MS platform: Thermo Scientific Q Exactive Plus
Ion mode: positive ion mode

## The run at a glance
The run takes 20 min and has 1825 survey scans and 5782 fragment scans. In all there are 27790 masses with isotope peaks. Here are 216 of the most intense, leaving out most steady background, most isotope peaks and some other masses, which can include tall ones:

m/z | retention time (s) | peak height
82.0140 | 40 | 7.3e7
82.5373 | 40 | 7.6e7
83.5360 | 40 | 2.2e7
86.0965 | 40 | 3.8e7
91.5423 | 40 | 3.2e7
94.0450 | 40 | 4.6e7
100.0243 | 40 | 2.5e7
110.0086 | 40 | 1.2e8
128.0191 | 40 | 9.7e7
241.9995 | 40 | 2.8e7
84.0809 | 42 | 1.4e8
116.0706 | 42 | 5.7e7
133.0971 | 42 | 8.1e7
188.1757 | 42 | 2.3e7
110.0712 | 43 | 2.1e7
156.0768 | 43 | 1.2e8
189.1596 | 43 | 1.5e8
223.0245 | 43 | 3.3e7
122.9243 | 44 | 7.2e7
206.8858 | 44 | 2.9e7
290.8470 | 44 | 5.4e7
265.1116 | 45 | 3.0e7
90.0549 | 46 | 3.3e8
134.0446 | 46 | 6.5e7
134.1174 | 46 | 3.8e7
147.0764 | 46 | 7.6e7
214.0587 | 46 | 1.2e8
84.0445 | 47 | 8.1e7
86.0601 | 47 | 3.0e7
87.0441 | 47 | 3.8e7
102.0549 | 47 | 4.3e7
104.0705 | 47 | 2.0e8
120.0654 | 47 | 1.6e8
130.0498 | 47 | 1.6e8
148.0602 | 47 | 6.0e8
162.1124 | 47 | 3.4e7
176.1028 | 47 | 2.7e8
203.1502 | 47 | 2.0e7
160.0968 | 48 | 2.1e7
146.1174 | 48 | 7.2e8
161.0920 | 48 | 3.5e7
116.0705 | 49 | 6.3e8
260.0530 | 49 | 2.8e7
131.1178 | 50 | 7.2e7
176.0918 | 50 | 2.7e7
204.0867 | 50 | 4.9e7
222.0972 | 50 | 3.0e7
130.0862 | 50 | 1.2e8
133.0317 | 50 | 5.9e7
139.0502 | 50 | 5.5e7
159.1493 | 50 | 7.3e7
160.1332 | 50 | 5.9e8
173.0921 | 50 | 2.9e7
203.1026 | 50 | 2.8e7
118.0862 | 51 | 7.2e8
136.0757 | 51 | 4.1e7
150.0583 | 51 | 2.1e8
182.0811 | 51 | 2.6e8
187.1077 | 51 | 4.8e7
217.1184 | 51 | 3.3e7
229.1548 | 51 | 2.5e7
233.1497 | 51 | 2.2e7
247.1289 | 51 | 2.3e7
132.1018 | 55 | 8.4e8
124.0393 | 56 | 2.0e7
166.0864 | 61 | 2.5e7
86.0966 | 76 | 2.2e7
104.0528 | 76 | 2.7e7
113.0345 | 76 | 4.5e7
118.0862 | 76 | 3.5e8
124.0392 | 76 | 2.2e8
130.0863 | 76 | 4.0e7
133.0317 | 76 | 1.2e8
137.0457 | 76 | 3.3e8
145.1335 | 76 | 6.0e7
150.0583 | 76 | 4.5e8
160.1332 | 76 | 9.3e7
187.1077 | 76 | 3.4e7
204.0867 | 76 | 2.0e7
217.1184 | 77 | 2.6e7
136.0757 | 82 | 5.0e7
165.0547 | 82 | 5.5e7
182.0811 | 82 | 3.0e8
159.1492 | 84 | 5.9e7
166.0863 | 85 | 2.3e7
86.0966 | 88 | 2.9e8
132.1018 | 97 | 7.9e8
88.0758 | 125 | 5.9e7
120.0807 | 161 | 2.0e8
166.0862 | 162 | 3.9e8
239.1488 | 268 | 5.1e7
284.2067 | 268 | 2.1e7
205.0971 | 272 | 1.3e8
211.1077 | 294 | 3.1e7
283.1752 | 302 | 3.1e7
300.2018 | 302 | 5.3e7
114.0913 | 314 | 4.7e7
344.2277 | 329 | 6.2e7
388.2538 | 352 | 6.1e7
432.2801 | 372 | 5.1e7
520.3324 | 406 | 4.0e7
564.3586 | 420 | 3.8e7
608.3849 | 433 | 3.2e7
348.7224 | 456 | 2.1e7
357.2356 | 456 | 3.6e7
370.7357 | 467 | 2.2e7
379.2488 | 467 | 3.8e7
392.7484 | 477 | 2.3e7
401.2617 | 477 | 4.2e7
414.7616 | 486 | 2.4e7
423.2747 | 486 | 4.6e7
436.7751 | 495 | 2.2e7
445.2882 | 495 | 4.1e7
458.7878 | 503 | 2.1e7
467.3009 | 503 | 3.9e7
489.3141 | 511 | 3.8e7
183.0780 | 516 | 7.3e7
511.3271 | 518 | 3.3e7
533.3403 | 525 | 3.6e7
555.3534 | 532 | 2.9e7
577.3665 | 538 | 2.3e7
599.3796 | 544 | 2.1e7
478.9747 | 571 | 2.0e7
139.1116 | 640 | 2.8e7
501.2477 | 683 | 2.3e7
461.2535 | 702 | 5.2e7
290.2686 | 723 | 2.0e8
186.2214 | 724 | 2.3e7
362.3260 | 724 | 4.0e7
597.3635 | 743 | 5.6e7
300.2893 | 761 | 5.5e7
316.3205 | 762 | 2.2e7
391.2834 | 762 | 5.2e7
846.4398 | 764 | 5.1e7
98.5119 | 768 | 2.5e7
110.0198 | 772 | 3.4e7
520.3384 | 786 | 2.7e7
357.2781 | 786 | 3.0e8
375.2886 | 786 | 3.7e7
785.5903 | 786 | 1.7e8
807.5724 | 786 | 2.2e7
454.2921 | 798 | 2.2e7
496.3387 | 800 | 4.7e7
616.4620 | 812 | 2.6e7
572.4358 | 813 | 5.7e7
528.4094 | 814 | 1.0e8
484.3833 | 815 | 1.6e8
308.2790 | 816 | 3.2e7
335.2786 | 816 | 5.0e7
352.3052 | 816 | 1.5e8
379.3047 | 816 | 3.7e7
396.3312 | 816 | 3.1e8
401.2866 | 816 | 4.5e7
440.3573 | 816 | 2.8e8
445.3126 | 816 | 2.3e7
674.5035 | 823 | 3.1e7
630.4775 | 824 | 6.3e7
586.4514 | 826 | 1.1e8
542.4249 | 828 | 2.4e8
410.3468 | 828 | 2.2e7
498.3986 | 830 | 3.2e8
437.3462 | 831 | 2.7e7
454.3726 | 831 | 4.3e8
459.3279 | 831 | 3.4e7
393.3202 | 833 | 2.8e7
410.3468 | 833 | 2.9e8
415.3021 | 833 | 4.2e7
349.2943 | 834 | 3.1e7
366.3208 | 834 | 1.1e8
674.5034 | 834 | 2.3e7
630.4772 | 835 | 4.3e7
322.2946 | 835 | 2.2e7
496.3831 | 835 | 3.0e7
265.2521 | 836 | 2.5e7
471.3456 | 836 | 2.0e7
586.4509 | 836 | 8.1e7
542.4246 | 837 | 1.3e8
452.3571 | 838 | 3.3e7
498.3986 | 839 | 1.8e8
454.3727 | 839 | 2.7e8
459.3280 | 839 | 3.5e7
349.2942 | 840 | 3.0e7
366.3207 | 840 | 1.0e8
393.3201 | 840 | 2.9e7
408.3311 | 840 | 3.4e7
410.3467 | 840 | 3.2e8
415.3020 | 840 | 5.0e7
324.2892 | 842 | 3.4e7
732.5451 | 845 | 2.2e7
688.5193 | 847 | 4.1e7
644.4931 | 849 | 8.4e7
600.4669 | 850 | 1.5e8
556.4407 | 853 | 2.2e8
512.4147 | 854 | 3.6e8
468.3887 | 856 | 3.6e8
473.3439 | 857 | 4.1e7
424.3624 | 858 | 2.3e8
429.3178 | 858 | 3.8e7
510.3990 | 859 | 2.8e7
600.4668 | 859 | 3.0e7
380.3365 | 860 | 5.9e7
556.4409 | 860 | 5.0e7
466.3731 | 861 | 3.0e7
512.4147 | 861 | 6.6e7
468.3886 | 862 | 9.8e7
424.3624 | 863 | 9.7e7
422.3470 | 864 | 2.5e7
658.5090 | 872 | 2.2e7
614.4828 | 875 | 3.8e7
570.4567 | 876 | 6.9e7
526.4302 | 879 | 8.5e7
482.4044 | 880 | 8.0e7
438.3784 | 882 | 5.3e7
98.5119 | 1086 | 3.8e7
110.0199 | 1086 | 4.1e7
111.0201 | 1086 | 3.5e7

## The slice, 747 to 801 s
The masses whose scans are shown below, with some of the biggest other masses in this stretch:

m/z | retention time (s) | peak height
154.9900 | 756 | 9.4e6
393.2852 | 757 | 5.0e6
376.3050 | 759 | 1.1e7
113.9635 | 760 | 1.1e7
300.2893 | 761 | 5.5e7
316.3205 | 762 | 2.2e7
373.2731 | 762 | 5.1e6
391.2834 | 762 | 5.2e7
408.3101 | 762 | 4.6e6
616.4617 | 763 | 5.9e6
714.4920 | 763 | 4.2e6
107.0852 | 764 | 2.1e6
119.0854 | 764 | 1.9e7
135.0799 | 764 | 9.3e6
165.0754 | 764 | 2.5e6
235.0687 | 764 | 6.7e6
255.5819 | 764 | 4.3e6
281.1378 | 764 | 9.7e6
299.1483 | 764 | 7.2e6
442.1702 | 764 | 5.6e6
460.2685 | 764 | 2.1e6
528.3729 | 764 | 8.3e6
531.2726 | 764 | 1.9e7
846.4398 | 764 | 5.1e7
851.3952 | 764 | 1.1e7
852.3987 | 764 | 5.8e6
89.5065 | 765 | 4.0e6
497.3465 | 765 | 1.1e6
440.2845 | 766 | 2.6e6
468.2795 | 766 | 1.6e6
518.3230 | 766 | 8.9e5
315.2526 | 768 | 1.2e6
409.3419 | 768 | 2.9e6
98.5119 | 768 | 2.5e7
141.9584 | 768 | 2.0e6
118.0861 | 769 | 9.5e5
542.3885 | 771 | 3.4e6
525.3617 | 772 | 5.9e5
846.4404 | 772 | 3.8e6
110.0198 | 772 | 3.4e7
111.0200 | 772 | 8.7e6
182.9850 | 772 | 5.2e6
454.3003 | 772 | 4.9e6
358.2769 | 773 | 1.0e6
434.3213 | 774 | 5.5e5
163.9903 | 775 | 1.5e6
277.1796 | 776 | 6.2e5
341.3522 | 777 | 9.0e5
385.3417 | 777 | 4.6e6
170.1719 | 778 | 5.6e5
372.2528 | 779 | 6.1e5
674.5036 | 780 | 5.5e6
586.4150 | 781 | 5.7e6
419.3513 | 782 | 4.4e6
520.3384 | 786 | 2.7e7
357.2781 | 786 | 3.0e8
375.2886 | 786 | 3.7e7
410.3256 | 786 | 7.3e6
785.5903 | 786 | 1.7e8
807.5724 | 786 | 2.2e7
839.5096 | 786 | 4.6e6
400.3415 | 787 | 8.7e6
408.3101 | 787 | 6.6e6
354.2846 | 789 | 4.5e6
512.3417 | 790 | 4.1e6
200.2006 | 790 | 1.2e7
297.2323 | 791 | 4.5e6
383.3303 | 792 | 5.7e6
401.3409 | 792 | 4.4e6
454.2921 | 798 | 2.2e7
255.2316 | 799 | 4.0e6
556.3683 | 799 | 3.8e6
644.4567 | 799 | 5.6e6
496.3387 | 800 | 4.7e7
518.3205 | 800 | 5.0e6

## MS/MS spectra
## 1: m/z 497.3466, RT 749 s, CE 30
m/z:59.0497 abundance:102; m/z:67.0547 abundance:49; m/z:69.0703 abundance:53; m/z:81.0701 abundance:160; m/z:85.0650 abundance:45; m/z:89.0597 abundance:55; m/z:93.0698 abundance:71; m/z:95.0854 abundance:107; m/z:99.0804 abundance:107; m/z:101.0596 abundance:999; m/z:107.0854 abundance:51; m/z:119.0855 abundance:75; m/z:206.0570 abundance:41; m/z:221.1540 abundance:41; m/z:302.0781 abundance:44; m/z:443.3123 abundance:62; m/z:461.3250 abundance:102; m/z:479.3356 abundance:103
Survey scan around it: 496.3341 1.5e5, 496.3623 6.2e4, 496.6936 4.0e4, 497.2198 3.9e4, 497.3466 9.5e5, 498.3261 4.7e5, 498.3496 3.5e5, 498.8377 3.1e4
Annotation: Ion formula probably C28H49O7+. Confidence 0.53.
Peak formulas, by exact mass: 59.0497: C3H7O+; 67.0547: C5H7+; 69.0703: C5H9+; 81.0701: C6H9+; 85.0650: C5H9O+; 93.0698: C7H9+; 95.0854: C7H11+; 99.0804: C6H11O+; 101.0596: C5H9O2+; 107.0854: C8H11+; 119.0855: C9H11+; 221.1540: C14H21O2+; 461.3250: C28H45O5+ loss of 2 H2O; 479.3356: C28H47O6+ loss of H2O

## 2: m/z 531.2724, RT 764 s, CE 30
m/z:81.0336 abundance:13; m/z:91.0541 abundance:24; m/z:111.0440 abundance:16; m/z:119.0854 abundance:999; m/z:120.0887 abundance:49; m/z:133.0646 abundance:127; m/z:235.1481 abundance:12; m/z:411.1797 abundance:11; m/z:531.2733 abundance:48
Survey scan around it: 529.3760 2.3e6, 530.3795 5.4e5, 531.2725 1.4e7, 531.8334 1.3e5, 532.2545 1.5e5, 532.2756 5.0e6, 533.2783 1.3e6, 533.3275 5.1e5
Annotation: Small ions: 119.0854 C9H11+. Ranked ion formulas (unconfirmed): C25H43N2O8S+, score 0.09. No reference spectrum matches.

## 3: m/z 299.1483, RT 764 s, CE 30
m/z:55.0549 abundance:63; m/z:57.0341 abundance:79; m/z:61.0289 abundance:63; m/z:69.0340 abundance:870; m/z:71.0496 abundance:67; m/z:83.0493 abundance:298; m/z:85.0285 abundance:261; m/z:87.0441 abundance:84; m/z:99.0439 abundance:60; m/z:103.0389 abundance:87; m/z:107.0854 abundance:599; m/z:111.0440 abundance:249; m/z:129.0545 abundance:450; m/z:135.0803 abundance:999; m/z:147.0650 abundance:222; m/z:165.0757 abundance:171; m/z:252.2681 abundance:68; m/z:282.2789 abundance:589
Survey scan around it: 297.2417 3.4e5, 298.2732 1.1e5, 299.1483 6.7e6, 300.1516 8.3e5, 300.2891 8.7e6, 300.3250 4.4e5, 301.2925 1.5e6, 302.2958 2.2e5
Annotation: Ion formula probably C15H23O6+. This ion alone may not settle the call. Confidence 0.78.
Peak formulas, by exact mass: 55.0549: C4H7+; 57.0341: C3H5O+; 61.0289: C2H5O2+; 69.0340: C4H5O+; 71.0496: C4H7O+; 83.0493: C5H7O+; 85.0285: C4H5O2+; 87.0441: C4H7O2+; 99.0439: C5H7O2+; 103.0389: C4H7O3+; 107.0854: C8H11+; 111.0440: C6H7O2+; 129.0545: C6H9O3+; 135.0803: C9H11O+; 147.0650: C6H11O4+; 165.0757: C6H13O5+

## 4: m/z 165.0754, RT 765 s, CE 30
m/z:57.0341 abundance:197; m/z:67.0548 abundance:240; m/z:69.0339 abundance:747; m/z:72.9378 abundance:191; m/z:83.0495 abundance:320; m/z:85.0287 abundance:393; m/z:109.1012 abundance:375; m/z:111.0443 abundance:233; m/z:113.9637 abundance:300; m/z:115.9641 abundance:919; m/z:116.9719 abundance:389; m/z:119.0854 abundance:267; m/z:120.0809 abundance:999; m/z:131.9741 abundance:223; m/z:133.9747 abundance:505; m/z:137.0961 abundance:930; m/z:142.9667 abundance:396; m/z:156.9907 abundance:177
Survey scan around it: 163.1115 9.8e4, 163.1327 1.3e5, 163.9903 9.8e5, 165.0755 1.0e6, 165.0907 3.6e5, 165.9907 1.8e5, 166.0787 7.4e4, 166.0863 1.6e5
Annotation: Comes out with scan 3, which has this ion among its fragments, so it may be a piece formed before the scan. From this scan alone: Precursor loses 3 H2O to 111.0443. Small ions: 67.0548 C5H7+, 57.0341 C3H5O+. No formula scored well. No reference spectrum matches.

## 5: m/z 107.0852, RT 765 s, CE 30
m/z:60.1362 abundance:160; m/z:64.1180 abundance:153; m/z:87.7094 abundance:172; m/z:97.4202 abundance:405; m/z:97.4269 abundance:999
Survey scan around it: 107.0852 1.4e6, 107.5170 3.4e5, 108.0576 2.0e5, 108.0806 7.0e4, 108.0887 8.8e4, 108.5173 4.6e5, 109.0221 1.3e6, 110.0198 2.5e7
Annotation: Comes out with scan 3, which has this ion among its fragments, so it may be a piece broken off in the ion source. Without that clue: Ion formula probably C8H11+. Possibly formed in the source. Some main peaks are unassigned, so the spectrum may be mixed.

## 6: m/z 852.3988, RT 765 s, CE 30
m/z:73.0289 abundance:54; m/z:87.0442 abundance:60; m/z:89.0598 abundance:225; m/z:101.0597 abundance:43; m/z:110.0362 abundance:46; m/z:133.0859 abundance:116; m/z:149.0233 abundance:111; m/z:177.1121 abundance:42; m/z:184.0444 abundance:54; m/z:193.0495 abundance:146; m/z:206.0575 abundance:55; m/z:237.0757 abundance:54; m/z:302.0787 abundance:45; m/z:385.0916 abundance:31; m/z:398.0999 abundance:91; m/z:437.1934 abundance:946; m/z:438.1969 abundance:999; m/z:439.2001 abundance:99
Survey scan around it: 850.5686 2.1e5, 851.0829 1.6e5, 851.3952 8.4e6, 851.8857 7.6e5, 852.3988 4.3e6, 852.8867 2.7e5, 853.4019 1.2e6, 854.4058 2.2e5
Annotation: Small ions: 89.0598 C4H9O2+, 87.0442 C4H7O2+, 73.0289 C3H5O2+. Often a marker: 89.0598 (polyethylene glycol unit); isomers are possible. No formula scored well. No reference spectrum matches.

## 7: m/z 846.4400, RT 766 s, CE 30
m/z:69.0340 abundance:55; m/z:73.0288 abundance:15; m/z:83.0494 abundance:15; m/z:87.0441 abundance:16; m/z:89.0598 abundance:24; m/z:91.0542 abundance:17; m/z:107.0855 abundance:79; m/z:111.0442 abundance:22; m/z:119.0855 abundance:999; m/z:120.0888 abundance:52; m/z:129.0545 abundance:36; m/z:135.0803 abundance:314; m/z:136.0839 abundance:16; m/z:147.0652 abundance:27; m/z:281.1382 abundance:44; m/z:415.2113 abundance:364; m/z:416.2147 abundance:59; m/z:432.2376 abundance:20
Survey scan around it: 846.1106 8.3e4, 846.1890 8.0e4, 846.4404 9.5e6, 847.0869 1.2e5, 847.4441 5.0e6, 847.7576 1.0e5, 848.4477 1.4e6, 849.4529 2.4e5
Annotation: Small ions: 135.0803 C9H11O+, 119.0855 C9H11+, 107.0855 C8H11+, 69.0340 C4H5O+. No formula scored well. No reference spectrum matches.

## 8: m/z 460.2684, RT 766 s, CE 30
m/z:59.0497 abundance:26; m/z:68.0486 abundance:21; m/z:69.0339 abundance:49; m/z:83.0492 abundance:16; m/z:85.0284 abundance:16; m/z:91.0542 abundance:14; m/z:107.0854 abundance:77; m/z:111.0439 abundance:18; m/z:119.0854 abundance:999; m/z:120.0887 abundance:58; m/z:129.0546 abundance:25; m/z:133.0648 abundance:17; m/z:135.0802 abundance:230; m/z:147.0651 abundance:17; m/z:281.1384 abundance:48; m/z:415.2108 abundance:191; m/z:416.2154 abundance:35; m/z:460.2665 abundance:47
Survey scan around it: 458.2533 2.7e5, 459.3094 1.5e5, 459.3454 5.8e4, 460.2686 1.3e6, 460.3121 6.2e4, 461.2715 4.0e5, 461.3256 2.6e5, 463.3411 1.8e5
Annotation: Precursor loses C2H7N to 415.2108. Ranked ion formulas (unconfirmed): C26H38NO6+, score 0.62. Assuming C26H38NO6+: fragment formulas: 415.2108 C24H31O6+, 281.1384 C15H21O5+, 135.0802 C9H11O+, 119.0854 C9H11+, 107.0854 C8H11+, 69.0339 C4H5O+. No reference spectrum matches.

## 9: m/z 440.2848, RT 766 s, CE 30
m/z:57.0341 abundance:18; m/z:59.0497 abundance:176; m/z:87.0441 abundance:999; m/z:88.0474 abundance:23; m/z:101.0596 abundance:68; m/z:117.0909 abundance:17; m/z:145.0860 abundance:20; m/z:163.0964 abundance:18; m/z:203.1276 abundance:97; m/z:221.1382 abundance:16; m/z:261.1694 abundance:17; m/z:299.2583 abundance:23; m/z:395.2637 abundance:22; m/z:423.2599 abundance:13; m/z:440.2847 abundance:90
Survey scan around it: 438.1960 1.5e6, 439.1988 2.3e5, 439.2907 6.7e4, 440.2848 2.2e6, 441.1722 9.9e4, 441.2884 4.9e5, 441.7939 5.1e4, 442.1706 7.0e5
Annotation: Best formula C20H38O9 as [M+NH4]+; not identified further.
Peak formulas, by exact mass: 59.0497: C3H7O+; 87.0441: C4H7O2+; 101.0596: C5H9O2+; 203.1276: C10H19O4+; 440.2847: C20H42NO9+ precursor

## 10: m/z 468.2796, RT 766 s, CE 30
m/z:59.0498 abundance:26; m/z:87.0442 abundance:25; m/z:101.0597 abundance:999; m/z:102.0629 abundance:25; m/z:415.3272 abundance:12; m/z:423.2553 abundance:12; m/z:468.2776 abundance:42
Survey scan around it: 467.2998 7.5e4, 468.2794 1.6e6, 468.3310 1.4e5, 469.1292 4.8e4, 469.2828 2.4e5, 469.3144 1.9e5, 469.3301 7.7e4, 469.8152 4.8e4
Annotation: Small ions: 101.0597 C5H9O2+. Ranked ion formulas (unconfirmed): C21H42NO10+, score 0.67; C25H42NO5S+, score 0.12. If right, neutral C21H38O10, [M+NH4]+. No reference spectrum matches.

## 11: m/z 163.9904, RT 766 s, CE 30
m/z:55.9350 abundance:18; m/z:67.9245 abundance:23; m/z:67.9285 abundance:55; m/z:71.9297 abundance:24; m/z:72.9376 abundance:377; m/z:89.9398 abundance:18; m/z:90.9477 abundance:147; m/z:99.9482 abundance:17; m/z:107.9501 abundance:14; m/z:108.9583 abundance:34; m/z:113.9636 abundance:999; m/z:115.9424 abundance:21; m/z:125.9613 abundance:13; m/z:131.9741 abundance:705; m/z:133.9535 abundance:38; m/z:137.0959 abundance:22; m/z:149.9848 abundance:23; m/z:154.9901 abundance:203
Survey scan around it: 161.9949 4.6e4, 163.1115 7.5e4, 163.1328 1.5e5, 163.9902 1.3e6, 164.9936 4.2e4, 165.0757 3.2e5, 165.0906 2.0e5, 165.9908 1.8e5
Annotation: Likely inorganic or metal-containing ion. Confidence 0.80.

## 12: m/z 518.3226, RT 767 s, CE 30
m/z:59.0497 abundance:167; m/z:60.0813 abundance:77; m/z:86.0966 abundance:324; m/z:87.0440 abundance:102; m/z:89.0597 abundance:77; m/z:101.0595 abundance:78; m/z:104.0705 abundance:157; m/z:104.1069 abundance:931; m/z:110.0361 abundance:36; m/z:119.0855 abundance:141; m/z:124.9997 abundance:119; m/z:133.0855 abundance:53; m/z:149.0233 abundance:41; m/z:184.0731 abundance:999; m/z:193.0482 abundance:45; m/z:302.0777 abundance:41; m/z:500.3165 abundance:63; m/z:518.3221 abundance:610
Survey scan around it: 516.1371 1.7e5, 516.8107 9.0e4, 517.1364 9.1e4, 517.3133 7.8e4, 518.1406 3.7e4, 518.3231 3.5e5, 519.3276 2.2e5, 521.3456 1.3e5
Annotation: Level 3: LPC 18:3 | C26H48NO7P | [M+H]+.
Peak formulas, by exact mass: 59.0497: C3H7O+; 60.0813: C3H10N+; 86.0966: C5H12N+; 87.0440: C4H7O2+; 101.0595: C5H9O2+; 104.0705: C4H10NO2+; 104.1069: C5H14NO+; 119.0855: C9H11+; 124.9997: C2H6O4P+; 149.0233: C8H5O3+; 184.0731: C5H15NO4P+; 518.3221: C26H49NO7P+ precursor

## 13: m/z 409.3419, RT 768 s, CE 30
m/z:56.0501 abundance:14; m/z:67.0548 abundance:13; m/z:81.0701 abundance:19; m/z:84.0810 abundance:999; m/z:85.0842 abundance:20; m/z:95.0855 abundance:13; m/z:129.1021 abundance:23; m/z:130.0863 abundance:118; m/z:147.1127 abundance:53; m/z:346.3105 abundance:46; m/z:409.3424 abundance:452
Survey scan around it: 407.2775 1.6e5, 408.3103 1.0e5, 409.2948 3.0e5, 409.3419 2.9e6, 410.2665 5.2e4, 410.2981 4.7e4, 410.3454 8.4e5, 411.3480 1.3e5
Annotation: Ion C24H45N2O3+, likely [M+H]+ of C24H44N2O3; structure open. Confidence 0.99.
Peak formulas, by exact mass: 84.0810: C5H10N+; 130.0863: C6H12NO2+; 147.1127: C6H15N2O2+; 346.3105: C23H40NO+ loss of CH5NO2; 409.3424: C24H45N2O3+ precursor

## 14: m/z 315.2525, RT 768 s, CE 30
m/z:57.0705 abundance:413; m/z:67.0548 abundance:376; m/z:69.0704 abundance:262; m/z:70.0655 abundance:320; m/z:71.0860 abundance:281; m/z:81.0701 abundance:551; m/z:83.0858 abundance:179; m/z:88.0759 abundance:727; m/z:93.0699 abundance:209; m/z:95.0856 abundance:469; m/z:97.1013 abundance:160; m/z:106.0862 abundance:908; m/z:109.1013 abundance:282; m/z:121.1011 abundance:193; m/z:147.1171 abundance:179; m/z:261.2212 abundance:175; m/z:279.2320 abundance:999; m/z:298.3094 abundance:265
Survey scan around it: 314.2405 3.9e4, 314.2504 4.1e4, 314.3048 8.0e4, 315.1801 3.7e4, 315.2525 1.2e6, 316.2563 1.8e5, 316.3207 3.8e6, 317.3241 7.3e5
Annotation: Precursor loses 2 H2O to 279.2320, 3 H2O to 261.2212. Small ions: 109.1013 C8H13+, 106.0862 C4H12NO2+, 97.1013 C7H13+, 95.0856 C7H11+, 93.0699 C7H9+, 88.0759 C4H10NO+, 83.0858 C6H11+, 81.0701 C6H9+, 71.0860 C5H11+, 70.0655 C4H8N+, 69.0704 C5H9+, 67.0548 C5H7+, 57.0705 C4H9+. Often a marker: 70.0655 (proline immonium); isomers are possible. No formula scored well. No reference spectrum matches.

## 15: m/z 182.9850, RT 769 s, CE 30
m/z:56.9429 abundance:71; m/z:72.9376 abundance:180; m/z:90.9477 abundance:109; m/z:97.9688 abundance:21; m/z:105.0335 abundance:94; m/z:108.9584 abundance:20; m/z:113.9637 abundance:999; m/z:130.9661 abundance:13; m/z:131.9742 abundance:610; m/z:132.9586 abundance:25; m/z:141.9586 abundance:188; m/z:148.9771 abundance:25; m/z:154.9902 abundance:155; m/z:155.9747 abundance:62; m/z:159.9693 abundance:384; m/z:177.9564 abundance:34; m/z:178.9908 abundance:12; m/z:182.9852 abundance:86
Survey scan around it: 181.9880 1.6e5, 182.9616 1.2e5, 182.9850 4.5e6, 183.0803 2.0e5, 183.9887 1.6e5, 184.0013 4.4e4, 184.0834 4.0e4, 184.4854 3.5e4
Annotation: Likely inorganic or metal-containing ion. Confidence 0.80.

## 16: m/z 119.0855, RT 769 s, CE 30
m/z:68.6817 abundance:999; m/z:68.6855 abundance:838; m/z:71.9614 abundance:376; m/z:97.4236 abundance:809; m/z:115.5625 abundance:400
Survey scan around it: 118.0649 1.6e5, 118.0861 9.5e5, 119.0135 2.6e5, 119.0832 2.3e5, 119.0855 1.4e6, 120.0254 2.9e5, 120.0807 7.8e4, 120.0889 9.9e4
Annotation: Ion formula probably C9H11+. Possibly formed in the source. Some main peaks are unassigned, so the spectrum may be mixed.

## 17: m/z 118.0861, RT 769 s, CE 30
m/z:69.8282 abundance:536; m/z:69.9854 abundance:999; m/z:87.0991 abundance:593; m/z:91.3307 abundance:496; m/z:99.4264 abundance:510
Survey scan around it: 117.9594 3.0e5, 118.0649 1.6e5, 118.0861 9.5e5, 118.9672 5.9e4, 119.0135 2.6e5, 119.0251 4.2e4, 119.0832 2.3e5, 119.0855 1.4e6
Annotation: Ion formula probably C5H12NO2+. A better scan would help confirm this. Some main peaks are unassigned, so the spectrum may be mixed.

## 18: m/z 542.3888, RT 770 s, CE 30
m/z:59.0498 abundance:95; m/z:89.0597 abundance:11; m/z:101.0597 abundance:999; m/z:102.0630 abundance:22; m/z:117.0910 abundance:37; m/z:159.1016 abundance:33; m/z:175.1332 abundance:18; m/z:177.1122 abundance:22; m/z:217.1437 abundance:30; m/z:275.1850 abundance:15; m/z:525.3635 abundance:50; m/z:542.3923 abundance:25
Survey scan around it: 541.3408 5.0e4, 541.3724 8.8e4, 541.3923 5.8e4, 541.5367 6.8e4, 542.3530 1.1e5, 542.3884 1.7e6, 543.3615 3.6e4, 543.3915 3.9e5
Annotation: Ion C26H56NO10+, likely [M+NH4]+ of C26H52O10; structure open. Confidence 0.84. Class: Carboxylic acids and derivatives.
Peak formulas, by exact mass: 59.0498: C3H7O+; 101.0597: C5H9O2+; 525.3635: C26H53O10+ loss of NH3; 542.3923: C26H56NO10+ precursor
Possible structures for C26H52O10 [M+NH4]+ (probability): CC(=O)OCC(C)OCC(C)OCC(C)OCC(C)OCC(C)OCC(C)OCC(C)OCC(C)O (in silico), p=0.15; CC(=O)OCCCOCCCOCCCOCCCOCCCOCCCOCCCOCCCO, p=0.09; CC(=O)OC(C)COC(C)COC(C)COC(C)COC(C)COC(C)COC(C)COC(C)CO (in silico), p=0.03; none of these, p=0.73

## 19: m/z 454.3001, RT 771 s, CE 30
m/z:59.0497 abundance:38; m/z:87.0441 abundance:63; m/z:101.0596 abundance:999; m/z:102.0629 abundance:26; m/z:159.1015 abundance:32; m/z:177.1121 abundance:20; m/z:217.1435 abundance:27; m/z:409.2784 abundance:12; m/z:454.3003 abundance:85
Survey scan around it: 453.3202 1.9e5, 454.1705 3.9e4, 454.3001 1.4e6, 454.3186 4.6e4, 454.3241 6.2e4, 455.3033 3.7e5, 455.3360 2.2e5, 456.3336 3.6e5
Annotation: Ranked ion formulas (unconfirmed): C21H44NO9+, score 0.83. If right, neutral C21H40O9, [M+NH4]+. Assuming C21H44NO9+: peaks explained: 101.0596 C5H9O2+, 87.0441 C4H7O2+. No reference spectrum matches.

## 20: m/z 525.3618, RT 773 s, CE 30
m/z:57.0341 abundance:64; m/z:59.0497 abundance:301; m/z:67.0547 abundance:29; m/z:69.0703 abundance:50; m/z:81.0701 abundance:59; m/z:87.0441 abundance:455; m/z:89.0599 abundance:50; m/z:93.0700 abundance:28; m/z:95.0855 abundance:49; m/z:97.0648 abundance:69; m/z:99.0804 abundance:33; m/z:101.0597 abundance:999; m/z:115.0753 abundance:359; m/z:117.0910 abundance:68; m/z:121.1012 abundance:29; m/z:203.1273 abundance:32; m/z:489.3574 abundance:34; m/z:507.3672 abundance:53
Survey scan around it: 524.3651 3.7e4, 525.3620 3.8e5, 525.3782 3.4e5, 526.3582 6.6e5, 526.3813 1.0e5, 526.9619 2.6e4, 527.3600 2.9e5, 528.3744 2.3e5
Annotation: Appears at about the same time as scan 18, and together they fit one molecule, C26H52O10, as [M+NH4]+ there and [M+H]+ here. So this ion is probably C26H53O10+.
Peak formulas, by exact mass: 57.0341: C3H5O+; 59.0497: C3H7O+; 69.0703: C5H9+; 81.0701: C6H9+; 87.0441: C4H7O2+; 89.0599: C4H9O2+; 95.0855: C7H11+; 97.0648: C6H9O+; 101.0597: C5H9O2+; 115.0753: C6H11O2+; 117.0910: C6H13O2+
Possible structures for C26H52O10 [M+H]+ (probability): CC(=O)OCCCOCCCOCCCOCCCOCCCOCCCOCCCOCCCO, p=0.14; none of these, p=0.86

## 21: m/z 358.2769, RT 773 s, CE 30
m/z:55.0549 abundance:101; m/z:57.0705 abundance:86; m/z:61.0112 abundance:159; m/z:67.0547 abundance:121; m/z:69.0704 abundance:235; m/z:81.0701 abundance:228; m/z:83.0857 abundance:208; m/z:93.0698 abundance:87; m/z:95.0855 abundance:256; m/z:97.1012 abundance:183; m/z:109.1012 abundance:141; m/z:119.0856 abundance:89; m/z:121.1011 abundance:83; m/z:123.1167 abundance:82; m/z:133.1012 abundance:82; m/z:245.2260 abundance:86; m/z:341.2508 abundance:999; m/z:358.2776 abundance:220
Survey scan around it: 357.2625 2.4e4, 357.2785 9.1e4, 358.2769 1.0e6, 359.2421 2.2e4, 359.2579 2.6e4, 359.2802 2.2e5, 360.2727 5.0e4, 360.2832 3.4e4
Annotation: Level 4: C20H39NO2S | [M+H]+.
Peak formulas, by exact mass: 55.0549: C4H7+; 57.0705: C4H9+; 61.0112: C2H5S+; 67.0547: C5H7+; 69.0704: C5H9+; 81.0701: C6H9+; 83.0857: C6H11+; 93.0698: C7H9+; 95.0855: C7H11+; 97.1012: C7H13+; 109.1012: C8H13+; 119.0856: C9H11+; 121.1011: C9H13+; 123.1167: C9H15+; 245.2260: C18H29+; 341.2508: C20H37O2S+ loss of NH3; 358.2776: C20H40NO2S+ precursor

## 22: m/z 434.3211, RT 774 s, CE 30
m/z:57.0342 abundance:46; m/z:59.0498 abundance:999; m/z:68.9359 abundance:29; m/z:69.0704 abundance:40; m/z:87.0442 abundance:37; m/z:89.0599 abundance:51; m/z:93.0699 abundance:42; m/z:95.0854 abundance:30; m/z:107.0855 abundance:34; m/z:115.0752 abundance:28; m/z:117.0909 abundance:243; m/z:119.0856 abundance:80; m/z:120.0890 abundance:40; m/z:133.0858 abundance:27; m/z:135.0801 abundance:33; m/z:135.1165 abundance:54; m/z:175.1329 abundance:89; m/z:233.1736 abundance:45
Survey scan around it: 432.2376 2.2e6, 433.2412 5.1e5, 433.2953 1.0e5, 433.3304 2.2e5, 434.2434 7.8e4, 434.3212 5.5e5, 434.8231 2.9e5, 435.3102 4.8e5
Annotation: Small ions: 135.1165 C10H15+, 119.0856 C9H11+, 117.0909 C6H13O2+, 89.0599 C4H9O2+, 59.0498 C3H7O+. No formula scored well. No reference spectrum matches.

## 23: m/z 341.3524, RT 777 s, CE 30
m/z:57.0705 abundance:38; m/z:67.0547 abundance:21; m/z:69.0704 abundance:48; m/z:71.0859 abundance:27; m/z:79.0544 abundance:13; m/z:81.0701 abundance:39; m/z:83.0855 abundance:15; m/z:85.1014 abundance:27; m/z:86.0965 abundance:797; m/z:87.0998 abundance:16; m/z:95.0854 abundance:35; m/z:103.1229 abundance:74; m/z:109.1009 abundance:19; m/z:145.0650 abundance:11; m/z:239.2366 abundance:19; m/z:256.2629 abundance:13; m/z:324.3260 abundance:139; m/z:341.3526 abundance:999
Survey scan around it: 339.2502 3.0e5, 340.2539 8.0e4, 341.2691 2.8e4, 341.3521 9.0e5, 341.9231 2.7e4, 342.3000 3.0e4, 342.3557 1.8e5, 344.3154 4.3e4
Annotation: Ion C21H45N2O+, likely [M+H]+ of C21H44N2O; structure open. Confidence 0.98. Class: Fatty Acyls.
Peak formulas, by exact mass: 57.0705: C4H9+; 69.0704: C5H9+; 81.0701: C6H9+; 86.0965: C5H12N+; 95.0854: C7H11+; 103.1229: C5H15N2+; 324.3260: C21H42NO+ loss of NH3; 341.3526: C21H45N2O+ precursor
Possible structures for C21H44N2O [M+H]+ (probability): N-(5-aminopentyl)hexadecanamide, CCCCCCCCCCCCCCCC(=O)NCCCCCN (in silico), p=0.11; none of these, p=0.89

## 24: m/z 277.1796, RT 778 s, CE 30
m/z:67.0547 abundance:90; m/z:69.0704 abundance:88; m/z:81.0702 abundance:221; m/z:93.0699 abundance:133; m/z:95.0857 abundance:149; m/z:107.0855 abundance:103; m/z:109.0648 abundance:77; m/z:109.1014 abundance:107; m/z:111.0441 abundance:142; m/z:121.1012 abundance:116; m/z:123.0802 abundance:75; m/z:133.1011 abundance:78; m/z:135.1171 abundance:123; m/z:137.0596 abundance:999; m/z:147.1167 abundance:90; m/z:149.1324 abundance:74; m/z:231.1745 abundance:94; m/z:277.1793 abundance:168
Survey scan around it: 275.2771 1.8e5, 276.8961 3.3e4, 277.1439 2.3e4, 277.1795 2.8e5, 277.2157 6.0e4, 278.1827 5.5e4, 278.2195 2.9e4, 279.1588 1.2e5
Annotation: The ion is C17H25O3+. Confidence 1.00.
Peak formulas, by exact mass: 67.0547: C5H7+; 69.0704: C5H9+; 81.0702: C6H9+; 93.0699: C7H9+; 95.0857: C7H11+; 107.0855: C8H11+; 109.0648: C7H9O+; 109.1014: C8H13+; 111.0441: C6H7O2+; 121.1012: C9H13+; 123.0802: C8H11O+; 135.1171: C10H15+; 137.0596: C8H9O2+; 147.1167: C11H15+; 149.1324: C11H17+; 231.1745: C16H23O+ loss of CH2O2; 277.1793: C17H25O3+ precursor

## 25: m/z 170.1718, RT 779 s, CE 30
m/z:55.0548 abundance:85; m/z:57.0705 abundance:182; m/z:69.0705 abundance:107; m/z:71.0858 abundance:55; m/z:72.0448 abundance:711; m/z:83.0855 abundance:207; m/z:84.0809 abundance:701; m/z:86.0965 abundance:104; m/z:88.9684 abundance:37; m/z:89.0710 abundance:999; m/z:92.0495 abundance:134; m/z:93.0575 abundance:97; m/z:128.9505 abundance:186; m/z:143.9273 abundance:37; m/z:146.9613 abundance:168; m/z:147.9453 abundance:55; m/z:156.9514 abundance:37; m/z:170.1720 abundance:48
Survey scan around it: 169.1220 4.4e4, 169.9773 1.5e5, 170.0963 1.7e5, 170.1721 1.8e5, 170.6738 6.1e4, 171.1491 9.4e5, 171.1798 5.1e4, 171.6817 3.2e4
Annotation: No formula scored well. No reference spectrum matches. The spectrum may be mixed.

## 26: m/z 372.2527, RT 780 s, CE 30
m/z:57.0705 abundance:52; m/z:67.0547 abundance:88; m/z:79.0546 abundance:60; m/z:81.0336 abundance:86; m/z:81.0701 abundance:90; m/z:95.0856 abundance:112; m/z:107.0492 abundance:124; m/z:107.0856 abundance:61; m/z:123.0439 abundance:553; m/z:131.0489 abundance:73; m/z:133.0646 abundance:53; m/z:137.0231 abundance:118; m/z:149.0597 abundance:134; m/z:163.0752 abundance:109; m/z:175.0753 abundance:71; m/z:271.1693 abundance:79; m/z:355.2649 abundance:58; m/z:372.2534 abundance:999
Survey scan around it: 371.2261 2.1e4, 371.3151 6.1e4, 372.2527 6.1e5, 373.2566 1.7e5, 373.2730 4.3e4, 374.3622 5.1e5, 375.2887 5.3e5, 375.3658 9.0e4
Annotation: The ion is C23H34NO3+. Confidence 0.99. Class: Phenols.
Peak formulas, by exact mass: 57.0705: C4H9+; 67.0547: C5H7+; 79.0546: C6H7+; 81.0336: C5H5O+; 81.0701: C6H9+; 95.0856: C7H11+; 107.0492: C7H7O+; 107.0856: C8H11+; 123.0439: C7H7O2+; 131.0489: C9H7O+; 133.0646: C9H9O+; 137.0231: C7H5O3+; 149.0597: C9H9O2+; 163.0752: C10H11O2+; 175.0753: C11H11O2+; 271.1693: C18H23O2+; 372.2534: C23H34NO3+ precursor

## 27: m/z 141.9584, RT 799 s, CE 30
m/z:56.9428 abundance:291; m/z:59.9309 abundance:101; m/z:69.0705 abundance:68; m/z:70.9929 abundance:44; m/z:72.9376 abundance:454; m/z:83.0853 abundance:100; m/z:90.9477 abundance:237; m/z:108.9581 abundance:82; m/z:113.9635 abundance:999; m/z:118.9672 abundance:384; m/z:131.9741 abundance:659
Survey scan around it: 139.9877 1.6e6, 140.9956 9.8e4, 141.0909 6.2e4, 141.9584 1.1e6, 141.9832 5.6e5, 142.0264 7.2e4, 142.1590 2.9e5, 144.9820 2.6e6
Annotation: Likely inorganic or metal-containing ion. Confidence 0.80.

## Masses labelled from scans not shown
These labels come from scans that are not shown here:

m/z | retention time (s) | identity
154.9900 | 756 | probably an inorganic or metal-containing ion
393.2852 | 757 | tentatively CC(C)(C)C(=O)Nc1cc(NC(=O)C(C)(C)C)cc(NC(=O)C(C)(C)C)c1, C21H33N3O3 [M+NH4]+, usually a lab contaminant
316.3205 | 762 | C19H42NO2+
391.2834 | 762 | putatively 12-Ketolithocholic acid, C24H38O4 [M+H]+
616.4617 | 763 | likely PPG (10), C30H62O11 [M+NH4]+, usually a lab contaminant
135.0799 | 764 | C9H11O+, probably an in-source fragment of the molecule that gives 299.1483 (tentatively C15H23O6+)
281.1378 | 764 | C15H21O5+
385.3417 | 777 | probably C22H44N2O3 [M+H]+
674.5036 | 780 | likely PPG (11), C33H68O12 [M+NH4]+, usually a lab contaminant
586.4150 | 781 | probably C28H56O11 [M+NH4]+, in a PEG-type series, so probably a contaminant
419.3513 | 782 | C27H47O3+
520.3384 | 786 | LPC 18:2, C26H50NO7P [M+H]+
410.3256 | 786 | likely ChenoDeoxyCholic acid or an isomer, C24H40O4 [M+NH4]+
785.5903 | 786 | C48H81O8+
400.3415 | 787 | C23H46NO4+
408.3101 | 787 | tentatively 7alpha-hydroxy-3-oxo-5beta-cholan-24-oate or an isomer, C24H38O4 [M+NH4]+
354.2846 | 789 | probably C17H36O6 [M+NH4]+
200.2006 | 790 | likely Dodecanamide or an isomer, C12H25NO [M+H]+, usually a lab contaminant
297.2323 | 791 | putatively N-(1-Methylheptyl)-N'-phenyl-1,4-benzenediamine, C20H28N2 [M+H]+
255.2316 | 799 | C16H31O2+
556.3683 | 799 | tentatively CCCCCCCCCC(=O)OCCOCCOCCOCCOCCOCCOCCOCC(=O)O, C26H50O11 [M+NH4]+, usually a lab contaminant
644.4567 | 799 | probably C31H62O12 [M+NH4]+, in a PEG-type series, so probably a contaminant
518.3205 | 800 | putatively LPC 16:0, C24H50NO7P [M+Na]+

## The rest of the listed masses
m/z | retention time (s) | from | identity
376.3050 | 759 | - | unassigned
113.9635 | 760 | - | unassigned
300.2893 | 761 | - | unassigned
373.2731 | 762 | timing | probably [M+H-H2O]+ of the molecule that gives 391.2834 (putatively 12-Ketolithocholic acid)
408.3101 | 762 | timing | probably [M+NH4]+ of the molecule that gives 391.2834 (putatively 12-Ketolithocholic acid)
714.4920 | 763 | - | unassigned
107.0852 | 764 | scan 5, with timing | C8H11+, probably an in-source fragment of the molecule that gives 299.1483 (tentatively C15H23O6+)
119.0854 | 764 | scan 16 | tentatively C9H11+ (the spectrum may be mixed)
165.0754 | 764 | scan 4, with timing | probably an in-source fragment of the molecule that gives 299.1483 (tentatively C15H23O6+)
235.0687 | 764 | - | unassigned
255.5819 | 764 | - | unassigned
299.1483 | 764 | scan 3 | tentatively C15H23O6+
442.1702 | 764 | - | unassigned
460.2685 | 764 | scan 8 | unassigned
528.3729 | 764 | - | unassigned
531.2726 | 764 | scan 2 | unassigned
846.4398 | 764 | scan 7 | unassigned
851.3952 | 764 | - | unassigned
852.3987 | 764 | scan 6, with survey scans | probably an isotope peak of 851.3952
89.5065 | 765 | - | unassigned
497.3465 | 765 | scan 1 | tentatively C28H49O7+
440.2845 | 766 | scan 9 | probably C20H38O9 [M+NH4]+
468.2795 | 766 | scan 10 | unassigned
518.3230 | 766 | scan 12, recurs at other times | LPC 18:3, C26H48NO7P [M+H]+ (perhaps background, or a peak's tail)
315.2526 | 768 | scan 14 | unassigned
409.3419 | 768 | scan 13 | probably C24H44N2O3 [M+H]+
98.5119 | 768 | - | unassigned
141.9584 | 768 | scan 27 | probably an inorganic or metal-containing ion
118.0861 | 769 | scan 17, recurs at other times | tentatively C5H12NO2+ (the spectrum may be mixed) (perhaps background, or a peak's tail)
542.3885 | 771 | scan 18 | probably C26H52O10 [M+NH4]+, in a PEG-type series, so probably a contaminant
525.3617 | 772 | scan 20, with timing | probably [M+H]+ of the molecule that gives 542.3885 (C26H52O10), in a PEG-type series, so probably a contaminant
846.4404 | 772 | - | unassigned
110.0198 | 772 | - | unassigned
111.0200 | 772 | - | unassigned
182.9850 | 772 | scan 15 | probably an inorganic or metal-containing ion
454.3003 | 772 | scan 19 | unassigned
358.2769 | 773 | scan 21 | probably C20H39NO2S [M+H]+
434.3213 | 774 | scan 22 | unassigned
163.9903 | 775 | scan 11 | probably an inorganic or metal-containing ion
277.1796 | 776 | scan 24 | C17H25O3+
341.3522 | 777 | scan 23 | probably C21H44N2O [M+H]+
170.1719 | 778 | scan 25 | unassigned
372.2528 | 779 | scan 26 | C23H34NO3+
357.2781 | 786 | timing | probably [M+H-2H2O]+ of the molecule that gives 410.3256 (likely ChenoDeoxyCholic acid or an isomer)
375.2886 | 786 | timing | probably [M+H-H2O]+ of the molecule that gives 410.3256 (likely ChenoDeoxyCholic acid or an isomer)
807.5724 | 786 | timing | probably [2M+Na]+ of the molecule that gives 410.3256 (likely ChenoDeoxyCholic acid or an isomer)
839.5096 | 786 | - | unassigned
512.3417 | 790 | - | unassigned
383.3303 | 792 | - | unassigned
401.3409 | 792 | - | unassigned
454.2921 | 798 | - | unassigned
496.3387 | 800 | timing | probably [M+H]+ of the molecule that gives 518.3205 (putatively LPC 16:0)

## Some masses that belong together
- At 762 s, 3 masses probably come from one molecule, putatively 12-Ketolithocholic acid (C24H38O4): 391.2834 [M+H]+, 408.3101 [M+NH4]+ and 373.2731 [M+H-H2O]+.
- At 771 s, 2 masses probably come from one molecule, C26H52O10, in a PEG-type series, so probably a contaminant: 542.3885 [M+NH4]+ and 525.3617 [M+H]+.
- At 786 s, 4 masses probably come from one molecule, likely ChenoDeoxyCholic acid or an isomer (C24H40O4): 410.3256 [M+NH4]+, 375.2886 [M+H-H2O]+, 357.2781 [M+H-2H2O]+ and 807.5724 [2M+Na]+.
- At 800 s, 2 masses probably come from one molecule, putatively LPC 16:0 (C24H50NO7P): 518.3205 [M+Na]+ and 496.3387 [M+H]+.